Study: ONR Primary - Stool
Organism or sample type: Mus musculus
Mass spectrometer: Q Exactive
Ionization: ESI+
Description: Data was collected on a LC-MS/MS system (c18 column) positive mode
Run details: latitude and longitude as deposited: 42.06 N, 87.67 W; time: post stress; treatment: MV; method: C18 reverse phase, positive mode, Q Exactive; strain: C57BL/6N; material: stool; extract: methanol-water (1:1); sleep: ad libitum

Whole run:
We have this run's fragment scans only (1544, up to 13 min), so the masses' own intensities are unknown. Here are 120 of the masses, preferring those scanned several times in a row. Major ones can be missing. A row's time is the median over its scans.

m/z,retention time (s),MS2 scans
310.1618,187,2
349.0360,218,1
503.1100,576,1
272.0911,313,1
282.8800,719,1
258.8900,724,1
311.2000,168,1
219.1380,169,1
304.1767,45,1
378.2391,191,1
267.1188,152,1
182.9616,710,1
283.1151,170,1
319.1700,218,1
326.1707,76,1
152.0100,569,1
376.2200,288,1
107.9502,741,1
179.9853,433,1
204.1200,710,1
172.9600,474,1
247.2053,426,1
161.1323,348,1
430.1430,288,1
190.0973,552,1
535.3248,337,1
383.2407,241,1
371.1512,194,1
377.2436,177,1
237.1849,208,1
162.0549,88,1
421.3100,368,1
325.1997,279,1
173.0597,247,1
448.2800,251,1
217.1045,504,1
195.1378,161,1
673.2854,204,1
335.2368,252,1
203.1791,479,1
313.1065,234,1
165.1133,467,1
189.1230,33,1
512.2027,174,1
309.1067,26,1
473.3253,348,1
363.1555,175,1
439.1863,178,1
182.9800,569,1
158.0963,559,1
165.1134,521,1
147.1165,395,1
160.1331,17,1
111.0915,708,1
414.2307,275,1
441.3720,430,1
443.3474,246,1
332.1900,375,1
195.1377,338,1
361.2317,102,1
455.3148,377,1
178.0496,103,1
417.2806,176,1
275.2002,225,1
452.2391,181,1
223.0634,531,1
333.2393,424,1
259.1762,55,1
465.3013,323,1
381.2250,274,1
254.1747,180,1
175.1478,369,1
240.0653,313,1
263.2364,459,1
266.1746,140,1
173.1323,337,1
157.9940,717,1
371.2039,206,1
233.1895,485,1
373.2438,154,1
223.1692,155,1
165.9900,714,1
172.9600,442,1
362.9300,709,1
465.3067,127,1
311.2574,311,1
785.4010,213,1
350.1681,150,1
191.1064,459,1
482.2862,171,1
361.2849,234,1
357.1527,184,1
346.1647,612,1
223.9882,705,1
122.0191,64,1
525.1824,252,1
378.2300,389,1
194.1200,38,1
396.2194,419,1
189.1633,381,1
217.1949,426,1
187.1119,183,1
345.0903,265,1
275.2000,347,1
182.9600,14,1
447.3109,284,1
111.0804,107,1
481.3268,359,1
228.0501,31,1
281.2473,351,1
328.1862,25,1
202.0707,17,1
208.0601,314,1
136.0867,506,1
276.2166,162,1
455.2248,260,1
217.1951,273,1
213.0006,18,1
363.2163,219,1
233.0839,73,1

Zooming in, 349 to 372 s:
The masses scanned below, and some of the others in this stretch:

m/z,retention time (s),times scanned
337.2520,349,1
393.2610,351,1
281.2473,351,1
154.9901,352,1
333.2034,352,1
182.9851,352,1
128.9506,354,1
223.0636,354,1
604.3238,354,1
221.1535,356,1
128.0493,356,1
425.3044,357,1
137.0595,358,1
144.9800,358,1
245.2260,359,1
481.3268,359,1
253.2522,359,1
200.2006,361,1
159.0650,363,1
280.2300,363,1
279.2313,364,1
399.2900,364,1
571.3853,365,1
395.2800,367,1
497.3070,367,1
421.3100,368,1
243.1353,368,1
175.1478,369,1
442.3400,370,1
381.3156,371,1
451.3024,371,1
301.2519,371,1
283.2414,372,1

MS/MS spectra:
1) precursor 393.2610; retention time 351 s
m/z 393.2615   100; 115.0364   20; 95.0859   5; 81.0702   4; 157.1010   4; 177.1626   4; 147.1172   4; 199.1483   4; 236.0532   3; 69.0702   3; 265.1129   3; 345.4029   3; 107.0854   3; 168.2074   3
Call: Low-mass fragments fit 157.1010 C12H13+, 147.1172 C11H15+, 107.0854 C8H11+, 95.0859 C7H11+, 81.0702 C6H9+, 69.0702 C5H9+. Formula candidates: C21H38NaO5+, score 0.10. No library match.

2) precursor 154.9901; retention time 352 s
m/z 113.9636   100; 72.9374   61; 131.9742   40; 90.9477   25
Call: Likely inorganic or metal-containing ion. Confidence 0.80.

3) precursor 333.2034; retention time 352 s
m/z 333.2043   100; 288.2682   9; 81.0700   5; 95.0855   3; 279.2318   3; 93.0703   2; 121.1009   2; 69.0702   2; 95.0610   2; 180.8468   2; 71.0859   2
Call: Best ion formula, uncertain: C18H30NaO4+. This scan alone may not settle the call. Confidence 0.82.
Peaks:
69.0702 = C5H9+
71.0859 = C5H11+
81.0700 = C6H9+
93.0703 = C7H9+
95.0855 = C7H11+
121.1009 = C9H13+
333.2043 = C18H30NaO4+ (precursor)

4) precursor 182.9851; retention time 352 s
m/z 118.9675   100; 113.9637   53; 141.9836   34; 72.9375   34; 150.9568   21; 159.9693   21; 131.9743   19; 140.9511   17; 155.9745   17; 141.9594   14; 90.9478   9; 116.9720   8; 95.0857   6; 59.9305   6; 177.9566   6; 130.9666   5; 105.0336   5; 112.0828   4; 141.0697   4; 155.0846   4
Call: Likely inorganic or metal-containing ion. Confidence 0.80.

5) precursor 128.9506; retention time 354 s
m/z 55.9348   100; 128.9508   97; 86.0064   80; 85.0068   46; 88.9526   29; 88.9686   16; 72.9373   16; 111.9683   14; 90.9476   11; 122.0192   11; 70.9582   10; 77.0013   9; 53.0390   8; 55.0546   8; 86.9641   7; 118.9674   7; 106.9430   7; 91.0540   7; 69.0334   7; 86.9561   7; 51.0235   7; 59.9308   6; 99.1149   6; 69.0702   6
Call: Likely inorganic or metal-containing ion. Confidence 0.80.

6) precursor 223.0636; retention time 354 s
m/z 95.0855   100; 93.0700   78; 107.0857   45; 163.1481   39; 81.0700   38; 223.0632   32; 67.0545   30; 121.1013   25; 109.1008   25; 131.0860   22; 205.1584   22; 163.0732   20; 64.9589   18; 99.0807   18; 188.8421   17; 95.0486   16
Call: Likely inorganic or metal-containing ion. This scan alone may not settle the call. Confidence 0.78.

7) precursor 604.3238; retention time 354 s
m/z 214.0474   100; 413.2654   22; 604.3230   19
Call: Best ion formula, uncertain: C34H47NNaO7+. Confidence 0.64.
Chance of each structure for C34H47NO7 [M+Na]+:
0.23 CC(CCC(=O)O)C1CCC2C3C(O)CC4CC(OC(=O)CC5C(=O)Nc6ccccc65)CCC4(C)C3CC(O)C12C (in silico)
0.77 none of these
Peaks:
214.0474 = C10H9NNaO3+
413.2654 = C24H38NaO4+
604.3230 = C34H47NNaO7+ (precursor)

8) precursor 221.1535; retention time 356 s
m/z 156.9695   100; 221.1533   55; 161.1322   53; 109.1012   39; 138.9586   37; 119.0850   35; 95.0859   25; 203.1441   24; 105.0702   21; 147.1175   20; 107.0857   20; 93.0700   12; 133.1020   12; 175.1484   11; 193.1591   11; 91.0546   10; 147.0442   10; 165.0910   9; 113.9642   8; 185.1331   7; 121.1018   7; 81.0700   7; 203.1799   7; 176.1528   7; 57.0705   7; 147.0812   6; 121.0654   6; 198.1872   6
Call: Likely formula C14H20O2 ([M+H]+, ion C14H21O2+). Confidence 0.86.
Peaks:
57.0705 = C4H9+
81.0700 = C6H9+
91.0546 = C7H7+
93.0700 = C7H9+
95.0859 = C7H11+
105.0702 = C8H9+
107.0857 = C8H11+
109.1012 = C8H13+
119.0850 = C9H11+
121.0654 = C8H9O+
121.1018 = C9H13+
133.1020 = C10H13+ loss of C4H8O2
147.0812 = C10H11O+ loss of C4H10O
147.1175 = C11H15+ loss of C3H6O2
161.1322 = C12H17+ loss of C2H4O2
165.0910 = C10H13O2+ loss of C4H8
175.1484 = C13H19+ loss of CH2O2
185.1331 = C14H17+ loss of 2 H2O
193.1591 = C13H21O+ loss of CO
221.1533 = C14H21O2+ (precursor)

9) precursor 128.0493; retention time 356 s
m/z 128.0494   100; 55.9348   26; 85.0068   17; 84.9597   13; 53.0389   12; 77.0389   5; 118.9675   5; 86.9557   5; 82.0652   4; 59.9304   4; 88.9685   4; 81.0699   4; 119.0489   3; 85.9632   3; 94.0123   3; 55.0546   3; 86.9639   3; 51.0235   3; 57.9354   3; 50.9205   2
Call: Best ion formula, uncertain: C9H6N+. Another ion of the same compound would help confirm this.

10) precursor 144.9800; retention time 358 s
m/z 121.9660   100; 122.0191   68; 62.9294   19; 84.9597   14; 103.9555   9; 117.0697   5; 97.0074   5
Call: Likely inorganic or metal-containing ion. Confidence 0.80.

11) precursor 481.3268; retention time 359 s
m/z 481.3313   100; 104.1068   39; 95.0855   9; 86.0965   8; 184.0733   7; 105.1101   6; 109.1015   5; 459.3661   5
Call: Low-mass fragments fit 109.1015 C8H13+, 104.1068 C5H14NO+, 95.0855 C7H11+, 86.0965 C5H12N+. Commonly read as 104.1068 (choline), though other structures fit. Formula candidates: C26H45N2O6+, score 0.46. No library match.

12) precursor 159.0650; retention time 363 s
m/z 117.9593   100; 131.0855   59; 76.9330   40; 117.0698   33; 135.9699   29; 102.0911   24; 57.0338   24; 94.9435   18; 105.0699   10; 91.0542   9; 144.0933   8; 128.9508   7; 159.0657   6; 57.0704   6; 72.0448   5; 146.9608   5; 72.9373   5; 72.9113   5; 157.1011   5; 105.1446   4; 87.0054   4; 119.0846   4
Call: Likely inorganic or metal-containing ion. This scan alone may not settle the call. Confidence 0.78.

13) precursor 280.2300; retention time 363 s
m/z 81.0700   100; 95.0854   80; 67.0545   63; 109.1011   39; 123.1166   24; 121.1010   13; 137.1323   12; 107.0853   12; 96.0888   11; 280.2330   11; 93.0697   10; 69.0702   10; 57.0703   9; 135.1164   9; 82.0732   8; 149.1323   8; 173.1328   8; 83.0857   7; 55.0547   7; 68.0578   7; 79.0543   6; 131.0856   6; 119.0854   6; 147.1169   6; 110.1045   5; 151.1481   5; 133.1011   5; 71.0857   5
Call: Low-mass fragments fit 79.0543 C6H7+, 69.0702 C5H9+, 67.0545 C5H7+, 57.0703 C4H9+, 55.0547 C4H7+. Formula: undetermined. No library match.

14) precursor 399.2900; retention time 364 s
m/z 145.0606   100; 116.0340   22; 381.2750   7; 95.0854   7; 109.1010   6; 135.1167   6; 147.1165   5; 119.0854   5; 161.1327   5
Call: Low-mass fragments fit 147.1165 C11H15+, 145.0606 C5H9N2O3+, 135.1167 C10H15+, 119.0854 C9H11+, 116.0340 C4H6NO3+, 109.1010 C8H13+, 95.0854 C7H11+. Formula: undetermined. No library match.

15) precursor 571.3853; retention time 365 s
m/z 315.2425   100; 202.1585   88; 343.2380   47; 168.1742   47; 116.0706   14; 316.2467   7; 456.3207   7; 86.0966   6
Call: Low-mass fragments fit 168.1742 C11H22N+, 116.0706 C5H10NO2+, 86.0966 C5H12N+. Formula candidates: C32H51N4O5+, score 0.18. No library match.

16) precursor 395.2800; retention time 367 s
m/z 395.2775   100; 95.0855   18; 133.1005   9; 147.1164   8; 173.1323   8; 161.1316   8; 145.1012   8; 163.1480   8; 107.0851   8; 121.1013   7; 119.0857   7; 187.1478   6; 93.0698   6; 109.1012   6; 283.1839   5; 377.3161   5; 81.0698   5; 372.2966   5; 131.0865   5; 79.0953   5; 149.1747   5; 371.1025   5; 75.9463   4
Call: Low-mass fragments fit 173.1323 C13H17+, 163.1480 C12H19+, 147.1164 C11H15+, 145.1012 C11H13+, 133.1005 C10H13+, 121.1013 C9H13+, 119.0857 C9H11+, 109.1012 C8H13+, 107.0851 C8H11+, 95.0855 C7H11+, 93.0698 C7H9+, 81.0698 C6H9+. Formula candidates: C23H39O5+, score 0.13. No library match.

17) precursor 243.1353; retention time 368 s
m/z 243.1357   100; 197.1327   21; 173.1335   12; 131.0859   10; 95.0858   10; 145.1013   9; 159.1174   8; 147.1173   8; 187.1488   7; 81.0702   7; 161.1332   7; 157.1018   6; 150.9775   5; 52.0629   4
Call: The ion is C14H20NaO2+. Another ion of the same compound would help confirm this. Confidence 0.96.
Peaks:
81.0702 = C6H9+
95.0858 = C7H11+
131.0859 = C10H11+
145.1013 = C11H13+ loss of C3H7NaO2
147.1173 = C11H15+ loss of C3H5NaO2
157.1018 = C12H13+
159.1174 = C12H15+ loss of C2H5NaO2
161.1332 = C12H17+ loss of C2H3NaO2
243.1357 = C14H20NaO2+ (precursor)

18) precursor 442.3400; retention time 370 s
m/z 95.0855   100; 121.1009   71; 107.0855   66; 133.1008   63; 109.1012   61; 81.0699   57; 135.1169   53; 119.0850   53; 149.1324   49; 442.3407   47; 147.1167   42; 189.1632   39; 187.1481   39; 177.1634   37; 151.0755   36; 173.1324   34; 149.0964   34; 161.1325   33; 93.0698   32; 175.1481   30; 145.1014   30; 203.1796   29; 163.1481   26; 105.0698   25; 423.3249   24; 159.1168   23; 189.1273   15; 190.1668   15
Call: Best ion formula, uncertain: C29H45O3+. What was isolated is the M+1 isotope of that ion. Confidence 0.81.

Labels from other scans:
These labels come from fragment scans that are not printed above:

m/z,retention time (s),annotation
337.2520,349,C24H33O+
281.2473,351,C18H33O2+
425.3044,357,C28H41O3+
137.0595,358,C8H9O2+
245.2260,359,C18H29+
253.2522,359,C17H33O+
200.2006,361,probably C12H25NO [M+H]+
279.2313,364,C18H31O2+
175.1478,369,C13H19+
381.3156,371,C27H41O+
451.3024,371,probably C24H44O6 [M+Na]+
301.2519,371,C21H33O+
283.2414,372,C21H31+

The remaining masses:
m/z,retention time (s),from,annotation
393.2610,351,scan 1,unassigned
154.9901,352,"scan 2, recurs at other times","probably an inorganic or metal-containing ion (perhaps background, or a peak's tail)"
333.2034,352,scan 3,tentatively C18H30NaO4+
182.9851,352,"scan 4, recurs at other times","probably an inorganic or metal-containing ion (perhaps background, or a peak's tail)"
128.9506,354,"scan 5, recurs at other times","probably an inorganic or metal-containing ion (perhaps background, or a peak's tail)"
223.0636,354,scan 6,probably an inorganic or metal-containing ion
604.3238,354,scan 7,tentatively C34H47NNaO7+
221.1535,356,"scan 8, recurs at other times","probably C14H20O2 [M+H]+ (perhaps background, or a peak's tail)"
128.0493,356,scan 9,tentatively C9H6N+
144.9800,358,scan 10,probably an inorganic or metal-containing ion
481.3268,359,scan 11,unassigned
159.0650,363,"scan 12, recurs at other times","probably an inorganic or metal-containing ion (perhaps background, or a peak's tail)"
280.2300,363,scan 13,unassigned
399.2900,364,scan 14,unassigned
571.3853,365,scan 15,unassigned
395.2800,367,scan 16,unassigned
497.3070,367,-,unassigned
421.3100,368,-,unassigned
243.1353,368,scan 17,probably C14H20NaO2+
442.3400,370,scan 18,perhaps an isotope peak of C29H45O3+